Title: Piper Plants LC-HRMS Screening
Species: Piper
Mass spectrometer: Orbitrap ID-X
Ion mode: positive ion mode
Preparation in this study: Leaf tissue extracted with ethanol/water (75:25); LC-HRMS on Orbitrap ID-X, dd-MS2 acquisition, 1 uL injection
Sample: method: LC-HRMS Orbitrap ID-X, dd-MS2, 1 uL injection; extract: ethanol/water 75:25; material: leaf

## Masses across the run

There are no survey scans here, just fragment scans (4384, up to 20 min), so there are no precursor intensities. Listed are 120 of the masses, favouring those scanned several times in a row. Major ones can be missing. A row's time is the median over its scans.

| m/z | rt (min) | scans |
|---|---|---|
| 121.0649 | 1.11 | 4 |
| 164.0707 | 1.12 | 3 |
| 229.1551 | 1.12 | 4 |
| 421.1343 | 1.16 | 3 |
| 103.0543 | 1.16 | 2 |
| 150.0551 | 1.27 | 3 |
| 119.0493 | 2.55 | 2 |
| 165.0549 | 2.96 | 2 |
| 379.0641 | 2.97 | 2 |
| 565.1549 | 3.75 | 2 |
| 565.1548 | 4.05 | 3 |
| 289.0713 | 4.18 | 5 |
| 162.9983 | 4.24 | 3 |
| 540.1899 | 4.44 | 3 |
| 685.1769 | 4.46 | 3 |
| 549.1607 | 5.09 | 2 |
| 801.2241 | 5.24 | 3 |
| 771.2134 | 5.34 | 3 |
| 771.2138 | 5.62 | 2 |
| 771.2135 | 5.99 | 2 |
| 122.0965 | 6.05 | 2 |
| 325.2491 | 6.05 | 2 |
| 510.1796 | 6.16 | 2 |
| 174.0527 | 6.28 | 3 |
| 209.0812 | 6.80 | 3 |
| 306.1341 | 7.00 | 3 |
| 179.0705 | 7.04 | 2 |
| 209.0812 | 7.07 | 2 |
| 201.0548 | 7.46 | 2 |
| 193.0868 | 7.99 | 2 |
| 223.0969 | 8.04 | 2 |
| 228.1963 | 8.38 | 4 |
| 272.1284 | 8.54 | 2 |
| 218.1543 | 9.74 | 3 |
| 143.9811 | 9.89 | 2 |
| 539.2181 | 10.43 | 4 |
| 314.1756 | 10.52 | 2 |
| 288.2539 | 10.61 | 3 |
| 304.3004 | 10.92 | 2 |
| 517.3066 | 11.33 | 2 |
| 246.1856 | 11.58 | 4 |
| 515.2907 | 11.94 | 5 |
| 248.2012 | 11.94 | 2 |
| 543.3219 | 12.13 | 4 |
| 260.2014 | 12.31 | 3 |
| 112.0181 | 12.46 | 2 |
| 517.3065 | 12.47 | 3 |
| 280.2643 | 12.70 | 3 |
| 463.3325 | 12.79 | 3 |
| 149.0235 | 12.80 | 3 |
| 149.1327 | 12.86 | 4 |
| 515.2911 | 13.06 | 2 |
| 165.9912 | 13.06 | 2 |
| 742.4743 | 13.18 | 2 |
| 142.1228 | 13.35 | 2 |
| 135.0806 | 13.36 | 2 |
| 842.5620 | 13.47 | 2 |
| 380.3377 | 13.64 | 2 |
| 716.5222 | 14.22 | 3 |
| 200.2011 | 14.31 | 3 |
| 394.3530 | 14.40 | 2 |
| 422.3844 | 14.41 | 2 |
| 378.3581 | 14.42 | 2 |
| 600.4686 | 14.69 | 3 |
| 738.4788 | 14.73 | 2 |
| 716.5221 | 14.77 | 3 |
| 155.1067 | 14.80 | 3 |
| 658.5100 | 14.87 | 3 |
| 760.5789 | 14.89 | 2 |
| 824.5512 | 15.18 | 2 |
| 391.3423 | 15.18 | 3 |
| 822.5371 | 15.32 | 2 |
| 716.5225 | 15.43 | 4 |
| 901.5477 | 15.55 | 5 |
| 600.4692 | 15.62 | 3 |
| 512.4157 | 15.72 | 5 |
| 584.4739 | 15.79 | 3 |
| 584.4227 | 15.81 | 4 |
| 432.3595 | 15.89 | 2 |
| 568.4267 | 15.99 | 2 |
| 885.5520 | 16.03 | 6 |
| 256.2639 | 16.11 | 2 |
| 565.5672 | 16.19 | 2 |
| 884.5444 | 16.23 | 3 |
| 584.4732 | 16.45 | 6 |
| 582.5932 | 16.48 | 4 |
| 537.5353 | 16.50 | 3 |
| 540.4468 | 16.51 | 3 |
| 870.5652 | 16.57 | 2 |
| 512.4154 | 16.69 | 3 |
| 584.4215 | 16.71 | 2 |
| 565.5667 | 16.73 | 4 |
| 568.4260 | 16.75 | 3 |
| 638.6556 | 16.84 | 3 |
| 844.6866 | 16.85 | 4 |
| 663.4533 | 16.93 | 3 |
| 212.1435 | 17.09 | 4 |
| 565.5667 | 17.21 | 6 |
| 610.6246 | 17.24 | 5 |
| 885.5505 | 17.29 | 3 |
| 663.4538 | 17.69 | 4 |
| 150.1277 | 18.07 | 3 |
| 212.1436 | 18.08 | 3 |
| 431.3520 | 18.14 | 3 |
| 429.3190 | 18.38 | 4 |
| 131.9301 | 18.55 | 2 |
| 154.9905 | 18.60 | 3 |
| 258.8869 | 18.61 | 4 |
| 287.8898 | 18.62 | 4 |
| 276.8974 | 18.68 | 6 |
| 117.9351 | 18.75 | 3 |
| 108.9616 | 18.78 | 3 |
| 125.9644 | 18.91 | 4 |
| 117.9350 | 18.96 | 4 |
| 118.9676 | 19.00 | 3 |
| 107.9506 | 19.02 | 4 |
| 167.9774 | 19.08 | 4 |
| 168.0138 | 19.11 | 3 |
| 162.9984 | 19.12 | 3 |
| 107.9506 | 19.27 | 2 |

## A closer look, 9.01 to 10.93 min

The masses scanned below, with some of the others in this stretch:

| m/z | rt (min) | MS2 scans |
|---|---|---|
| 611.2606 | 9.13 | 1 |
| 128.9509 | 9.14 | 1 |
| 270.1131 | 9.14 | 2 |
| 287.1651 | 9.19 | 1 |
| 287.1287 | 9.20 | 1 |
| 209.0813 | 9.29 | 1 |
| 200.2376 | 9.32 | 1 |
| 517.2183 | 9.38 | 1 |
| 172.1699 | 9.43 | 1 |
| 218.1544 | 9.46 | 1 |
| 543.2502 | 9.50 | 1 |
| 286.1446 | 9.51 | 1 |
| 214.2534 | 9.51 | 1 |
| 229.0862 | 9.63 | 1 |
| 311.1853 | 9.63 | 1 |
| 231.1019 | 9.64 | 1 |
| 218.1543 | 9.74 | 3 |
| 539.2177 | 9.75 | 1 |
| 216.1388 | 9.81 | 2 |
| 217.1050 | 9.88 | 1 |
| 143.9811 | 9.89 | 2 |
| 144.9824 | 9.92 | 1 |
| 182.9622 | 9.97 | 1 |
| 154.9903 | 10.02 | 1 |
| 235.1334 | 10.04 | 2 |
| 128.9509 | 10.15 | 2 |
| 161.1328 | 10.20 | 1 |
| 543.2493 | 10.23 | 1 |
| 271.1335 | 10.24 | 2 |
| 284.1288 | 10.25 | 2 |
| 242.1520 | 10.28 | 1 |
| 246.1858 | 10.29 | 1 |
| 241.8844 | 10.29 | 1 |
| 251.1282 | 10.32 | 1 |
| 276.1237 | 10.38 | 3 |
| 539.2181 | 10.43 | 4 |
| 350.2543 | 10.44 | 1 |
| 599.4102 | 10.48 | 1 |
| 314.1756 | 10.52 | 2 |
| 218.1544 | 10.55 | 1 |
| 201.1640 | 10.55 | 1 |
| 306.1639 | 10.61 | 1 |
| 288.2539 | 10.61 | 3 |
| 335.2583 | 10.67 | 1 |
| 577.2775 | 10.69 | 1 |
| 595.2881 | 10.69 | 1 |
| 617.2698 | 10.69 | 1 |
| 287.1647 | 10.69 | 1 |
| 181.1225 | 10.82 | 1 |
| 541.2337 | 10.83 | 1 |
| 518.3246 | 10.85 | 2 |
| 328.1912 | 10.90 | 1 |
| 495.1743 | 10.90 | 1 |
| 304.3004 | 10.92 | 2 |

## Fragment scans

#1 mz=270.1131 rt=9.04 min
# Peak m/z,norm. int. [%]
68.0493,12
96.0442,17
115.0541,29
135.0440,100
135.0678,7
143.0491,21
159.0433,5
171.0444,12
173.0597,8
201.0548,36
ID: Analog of Piperine (O=C(C=CC=Cc1ccc2c(c1)OCO2)N1CCCCC1); mass difference -16.0313, -CH4. (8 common, 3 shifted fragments) Formula C16H15NO3, [M+H]+. The formula is firmer than the structure.
Annotated peaks: 68.0493: C4H6N+; 96.0442: C5H6NO+; 115.0541: C9H7+; 135.0440: C8H7O2+; 143.0491: C10H7O+; 159.0433: C10H7O2+; 171.0444: C11H7O2+ loss of C5H9NO; 173.0597: C11H9O2+ loss of C5H7NO; 201.0548: C12H9O3+ loss of C4H7N

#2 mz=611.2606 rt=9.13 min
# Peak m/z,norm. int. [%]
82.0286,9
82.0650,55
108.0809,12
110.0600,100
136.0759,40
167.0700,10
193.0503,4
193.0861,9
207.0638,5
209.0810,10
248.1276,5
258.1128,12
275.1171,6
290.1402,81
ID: Tentative formulas, best first: C32H39N2O10+, score 0.17. Low-mass fragments fit 136.0759 C8H10NO+, 110.0600 C6H8NO+, 108.0809 C7H10N+, 82.0650 C5H8N+, 82.0286 C4H4NO+.

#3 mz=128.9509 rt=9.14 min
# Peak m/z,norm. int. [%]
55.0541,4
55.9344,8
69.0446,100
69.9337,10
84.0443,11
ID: Ion formula probably C2H3Cl2O2+. This spectrum alone may not be enough to confirm it. Some main peaks are unassigned, so the spectrum may be mixed.

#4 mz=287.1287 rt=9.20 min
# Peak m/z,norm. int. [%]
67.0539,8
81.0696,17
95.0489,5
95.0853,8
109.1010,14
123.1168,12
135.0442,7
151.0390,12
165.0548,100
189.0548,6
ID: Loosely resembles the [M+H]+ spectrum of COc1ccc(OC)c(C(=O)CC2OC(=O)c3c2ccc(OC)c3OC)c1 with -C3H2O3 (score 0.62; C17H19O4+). Tentative formulas, best first: C17H19O4+, score 0.76. Under C17H19O4+: assigned ions: 189.0548 C11H9O3+, 165.0548 C9H9O3+, 151.0390 C8H7O3+, 135.0442 C8H7O2+, 123.1168 C9H15+, 109.1010 C8H13+, 95.0853 C7H11+, 95.0489 C6H7O+, 81.0696 C6H9+, 67.0539 C5H7+.

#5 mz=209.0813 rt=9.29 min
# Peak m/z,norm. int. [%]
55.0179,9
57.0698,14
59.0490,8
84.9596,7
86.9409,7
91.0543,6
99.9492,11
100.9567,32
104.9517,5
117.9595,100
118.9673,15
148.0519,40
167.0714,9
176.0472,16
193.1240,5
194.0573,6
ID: Ion formula probably C11H13O4+. Some main peaks are unassigned, so the spectrum may be mixed.

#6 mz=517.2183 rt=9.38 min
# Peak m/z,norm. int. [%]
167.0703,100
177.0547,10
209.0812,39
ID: Tentative formulas, best first: C26H33N2O9+, score 0.38.

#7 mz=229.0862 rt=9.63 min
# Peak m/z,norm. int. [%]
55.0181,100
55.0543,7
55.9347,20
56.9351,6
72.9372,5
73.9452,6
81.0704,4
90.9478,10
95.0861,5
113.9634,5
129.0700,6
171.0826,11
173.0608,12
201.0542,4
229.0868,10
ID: Tentative formulas, best first: C14H13O3+, score 0.83. Under C14H13O3+: assigned ions: 201.0542 C12H9O3+, 129.0700 C10H9+, 81.0704 C6H9+, 55.0543 C4H7+, 55.0181 C3H3O+.

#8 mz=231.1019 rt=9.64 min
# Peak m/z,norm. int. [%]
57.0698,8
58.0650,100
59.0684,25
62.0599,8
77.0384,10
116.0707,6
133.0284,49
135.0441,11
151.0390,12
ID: Ion formula probably C14H15O3+. Some main peaks are unassigned, so the spectrum may be mixed.

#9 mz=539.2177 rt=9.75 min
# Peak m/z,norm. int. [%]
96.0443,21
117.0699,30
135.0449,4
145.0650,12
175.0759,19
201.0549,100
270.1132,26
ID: Tentative formulas, best first: C32H31N2O6+, score 0.25. Low-mass fragments fit 117.0699 C9H9+, 96.0443 C5H6NO+.

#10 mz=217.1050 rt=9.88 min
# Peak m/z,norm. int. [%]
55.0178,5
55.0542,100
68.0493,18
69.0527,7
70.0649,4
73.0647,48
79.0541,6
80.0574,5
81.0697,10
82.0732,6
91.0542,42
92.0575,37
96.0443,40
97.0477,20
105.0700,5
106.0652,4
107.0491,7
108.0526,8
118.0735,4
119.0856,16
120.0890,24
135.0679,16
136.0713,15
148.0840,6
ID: Low-mass fragments fit 119.0856 C9H11+, 105.0700 C8H9+, 96.0443 C5H6NO+, 91.0542 C7H7+, 81.0697 C6H9+, 79.0541 C6H7+, 73.0647 C4H9O+, 68.0493 C4H6N+, 55.0542 C4H7+, 55.0178 C3H3O+.

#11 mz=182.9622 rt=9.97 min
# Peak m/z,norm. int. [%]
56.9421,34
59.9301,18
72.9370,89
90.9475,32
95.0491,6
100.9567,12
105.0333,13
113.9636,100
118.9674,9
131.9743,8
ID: Likely inorganic or metal-containing ion.

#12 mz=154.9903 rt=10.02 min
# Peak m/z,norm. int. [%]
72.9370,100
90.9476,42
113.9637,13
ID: Likely inorganic or metal-containing ion.

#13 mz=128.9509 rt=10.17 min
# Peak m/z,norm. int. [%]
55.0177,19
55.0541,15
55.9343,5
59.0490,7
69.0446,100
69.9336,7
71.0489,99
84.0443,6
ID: Ion formula probably C2H3Cl2O2+. This spectrum alone may not be enough to confirm it. Some main peaks are unassigned, so the spectrum may be mixed.

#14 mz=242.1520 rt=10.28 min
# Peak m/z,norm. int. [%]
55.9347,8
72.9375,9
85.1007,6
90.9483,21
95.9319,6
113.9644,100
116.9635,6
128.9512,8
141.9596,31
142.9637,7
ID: Composition C14H21NNaO+; not identified further. Another ion of the same compound would help confirm this. Some main peaks are unassigned, so the spectrum may be mixed.

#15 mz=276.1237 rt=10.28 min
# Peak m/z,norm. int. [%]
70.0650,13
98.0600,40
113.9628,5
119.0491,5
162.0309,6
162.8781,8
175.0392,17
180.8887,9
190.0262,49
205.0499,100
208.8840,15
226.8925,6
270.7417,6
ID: Tentatively COc1cc2c(cc1C=CC(=O)N1CCCC1)OCO2 or a related isomer (C15H17NO4, [M+H]+).
Annotated peaks: 70.0650: C4H8N+; 98.0600: C5H8NO+; 119.0491: C8H7O+; 175.0392: C10H7O3+; 190.0262: C10H6O4+•; 205.0499: C11H9O4+ loss of C4H9N
Possible structures for C15H17NO4 [M+H]+ (probability): COc1cc2c(cc1C=CC(=O)N1CCCC1)OCO2: 20%; COc1cc(C=CC(=O)N2CCCC2)cc2c1OCO2: 5%; something else: 75%

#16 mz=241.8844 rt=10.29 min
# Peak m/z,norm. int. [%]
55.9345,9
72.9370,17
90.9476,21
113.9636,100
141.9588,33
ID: Likely inorganic or metal-containing ion.

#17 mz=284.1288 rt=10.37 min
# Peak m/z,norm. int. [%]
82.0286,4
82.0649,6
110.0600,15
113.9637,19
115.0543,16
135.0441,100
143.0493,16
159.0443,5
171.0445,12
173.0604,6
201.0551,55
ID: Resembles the [M+H]+ spectrum of Piperine (O=C(C=CC=Cc1ccc2c(c1)OCO2)N1CCCCC1, m/z 286.1438); the precursor differs by -H2. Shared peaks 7, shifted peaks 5. That gives C17H17NO3 ([M+H]+). Suggests two fewer hydrogens (one more ring or double bond). Treat the relationship as a lead only.
Annotated peaks: 82.0649: C5H8N+; 110.0600: C6H8NO+; 115.0543: C9H7+; 135.0441: C8H7O2+; 143.0493: C10H7O+; 159.0443: C10H7O2+; 171.0445: C11H7O2+; 173.0604: C11H9O2+; 201.0551: C12H9O3+ loss of C5H9N

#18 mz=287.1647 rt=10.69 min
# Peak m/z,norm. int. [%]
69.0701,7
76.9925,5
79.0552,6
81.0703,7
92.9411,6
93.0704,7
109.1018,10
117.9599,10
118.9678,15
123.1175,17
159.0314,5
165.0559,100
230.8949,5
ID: Low-mass fragments fit 93.0704 C7H9+, 81.0703 C6H9+, 69.0701 C5H9+.

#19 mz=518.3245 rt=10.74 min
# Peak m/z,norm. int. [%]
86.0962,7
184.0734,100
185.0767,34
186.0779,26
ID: Tentatively the lipid LPC 18:3 (C26H48NO7P, [M+H]+). Another ion of the same compound would help confirm this.
Annotated peaks: 86.0962: C5H12N+; 184.0734: C5H15NO4P+

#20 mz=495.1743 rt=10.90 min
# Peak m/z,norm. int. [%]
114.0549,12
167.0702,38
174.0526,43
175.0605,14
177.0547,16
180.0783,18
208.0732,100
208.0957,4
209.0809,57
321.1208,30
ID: Tentative formulas, best first: C24H28N2NaO8+, score 0.20. Low-mass fragments fit 114.0549 C5H8NO2+.

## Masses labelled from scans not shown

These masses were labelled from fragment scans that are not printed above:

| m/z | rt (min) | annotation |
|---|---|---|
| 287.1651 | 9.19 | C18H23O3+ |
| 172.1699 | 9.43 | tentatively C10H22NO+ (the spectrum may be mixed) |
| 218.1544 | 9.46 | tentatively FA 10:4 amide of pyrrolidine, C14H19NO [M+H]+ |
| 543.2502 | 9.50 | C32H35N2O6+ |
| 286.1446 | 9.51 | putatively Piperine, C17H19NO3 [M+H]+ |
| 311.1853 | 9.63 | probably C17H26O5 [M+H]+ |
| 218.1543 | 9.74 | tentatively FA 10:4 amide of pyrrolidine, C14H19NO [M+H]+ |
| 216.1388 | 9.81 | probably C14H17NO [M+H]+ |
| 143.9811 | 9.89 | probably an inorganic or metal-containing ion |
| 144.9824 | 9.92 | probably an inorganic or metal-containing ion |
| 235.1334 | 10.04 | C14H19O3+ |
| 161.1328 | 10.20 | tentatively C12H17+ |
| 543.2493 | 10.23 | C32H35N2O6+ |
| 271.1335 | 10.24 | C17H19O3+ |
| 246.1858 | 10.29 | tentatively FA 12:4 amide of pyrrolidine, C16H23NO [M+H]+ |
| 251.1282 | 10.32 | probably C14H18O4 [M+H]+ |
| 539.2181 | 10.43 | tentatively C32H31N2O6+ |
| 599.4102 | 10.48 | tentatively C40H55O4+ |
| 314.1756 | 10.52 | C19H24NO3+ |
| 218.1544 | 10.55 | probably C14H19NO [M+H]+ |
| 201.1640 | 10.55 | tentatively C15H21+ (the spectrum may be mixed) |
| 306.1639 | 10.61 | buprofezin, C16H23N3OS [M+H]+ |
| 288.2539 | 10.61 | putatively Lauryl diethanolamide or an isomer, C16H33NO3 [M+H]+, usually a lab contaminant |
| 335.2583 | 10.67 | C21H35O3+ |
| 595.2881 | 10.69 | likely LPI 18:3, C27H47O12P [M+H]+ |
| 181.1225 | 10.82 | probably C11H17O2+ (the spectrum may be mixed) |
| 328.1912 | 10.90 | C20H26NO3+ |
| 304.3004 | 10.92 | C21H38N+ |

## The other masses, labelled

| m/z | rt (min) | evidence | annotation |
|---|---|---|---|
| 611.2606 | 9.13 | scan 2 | no label |
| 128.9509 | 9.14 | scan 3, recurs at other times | tentatively C2H3Cl2O2+ (the spectrum may be mixed) (perhaps background, or a peak's tail) |
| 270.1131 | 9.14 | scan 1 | probably C16H15NO3 [M+H]+ |
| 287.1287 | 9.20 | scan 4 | no label |
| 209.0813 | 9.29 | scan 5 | tentatively C11H13O4+ (the spectrum may be mixed) |
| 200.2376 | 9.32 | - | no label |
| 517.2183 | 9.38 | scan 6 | no label |
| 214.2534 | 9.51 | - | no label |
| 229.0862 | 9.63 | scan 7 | no label |
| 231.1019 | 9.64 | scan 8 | tentatively C14H15O3+ (the spectrum may be mixed) |
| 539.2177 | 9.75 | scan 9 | no label |
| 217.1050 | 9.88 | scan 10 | no label |
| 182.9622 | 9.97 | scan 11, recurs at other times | probably an inorganic or metal-containing ion (perhaps background, or a peak's tail) |
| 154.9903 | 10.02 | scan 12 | probably an inorganic or metal-containing ion |
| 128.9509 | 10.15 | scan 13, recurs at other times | tentatively C2H3Cl2O2+ (the spectrum may be mixed) (perhaps background, or a peak's tail) |
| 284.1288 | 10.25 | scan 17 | probably C17H17NO3 [M+H]+ |
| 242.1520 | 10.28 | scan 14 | probably C14H21NNaO+ (the spectrum may be mixed) |
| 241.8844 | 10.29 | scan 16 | probably an inorganic or metal-containing ion |
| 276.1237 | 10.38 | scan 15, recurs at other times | tentatively COc1cc2c(cc1C=CC(=O)N1CCCC1)OCO2 or an isomer, C15H17NO4 [M+H]+ (perhaps background, or a peak's tail) |
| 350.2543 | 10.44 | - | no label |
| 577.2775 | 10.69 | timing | probably [M+H-H2O]+ of the molecule that gives 595.2881 (likely LPI 18:3) |
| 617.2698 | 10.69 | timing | probably [M+Na]+ of the molecule that gives 595.2881 (likely LPI 18:3) |
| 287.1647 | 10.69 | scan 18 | no label |
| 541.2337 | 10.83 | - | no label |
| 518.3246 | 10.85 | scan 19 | tentatively LPC 18:3, C26H48NO7P [M+H]+ |
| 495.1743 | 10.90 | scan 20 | no label |

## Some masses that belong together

- At 10.69 min, 3 masses probably come from one molecule, likely LPI 18:3 (C27H47O12P): 595.2881 [M+H]+, 617.2698 [M+Na]+ and 577.2775 [M+H-H2O]+.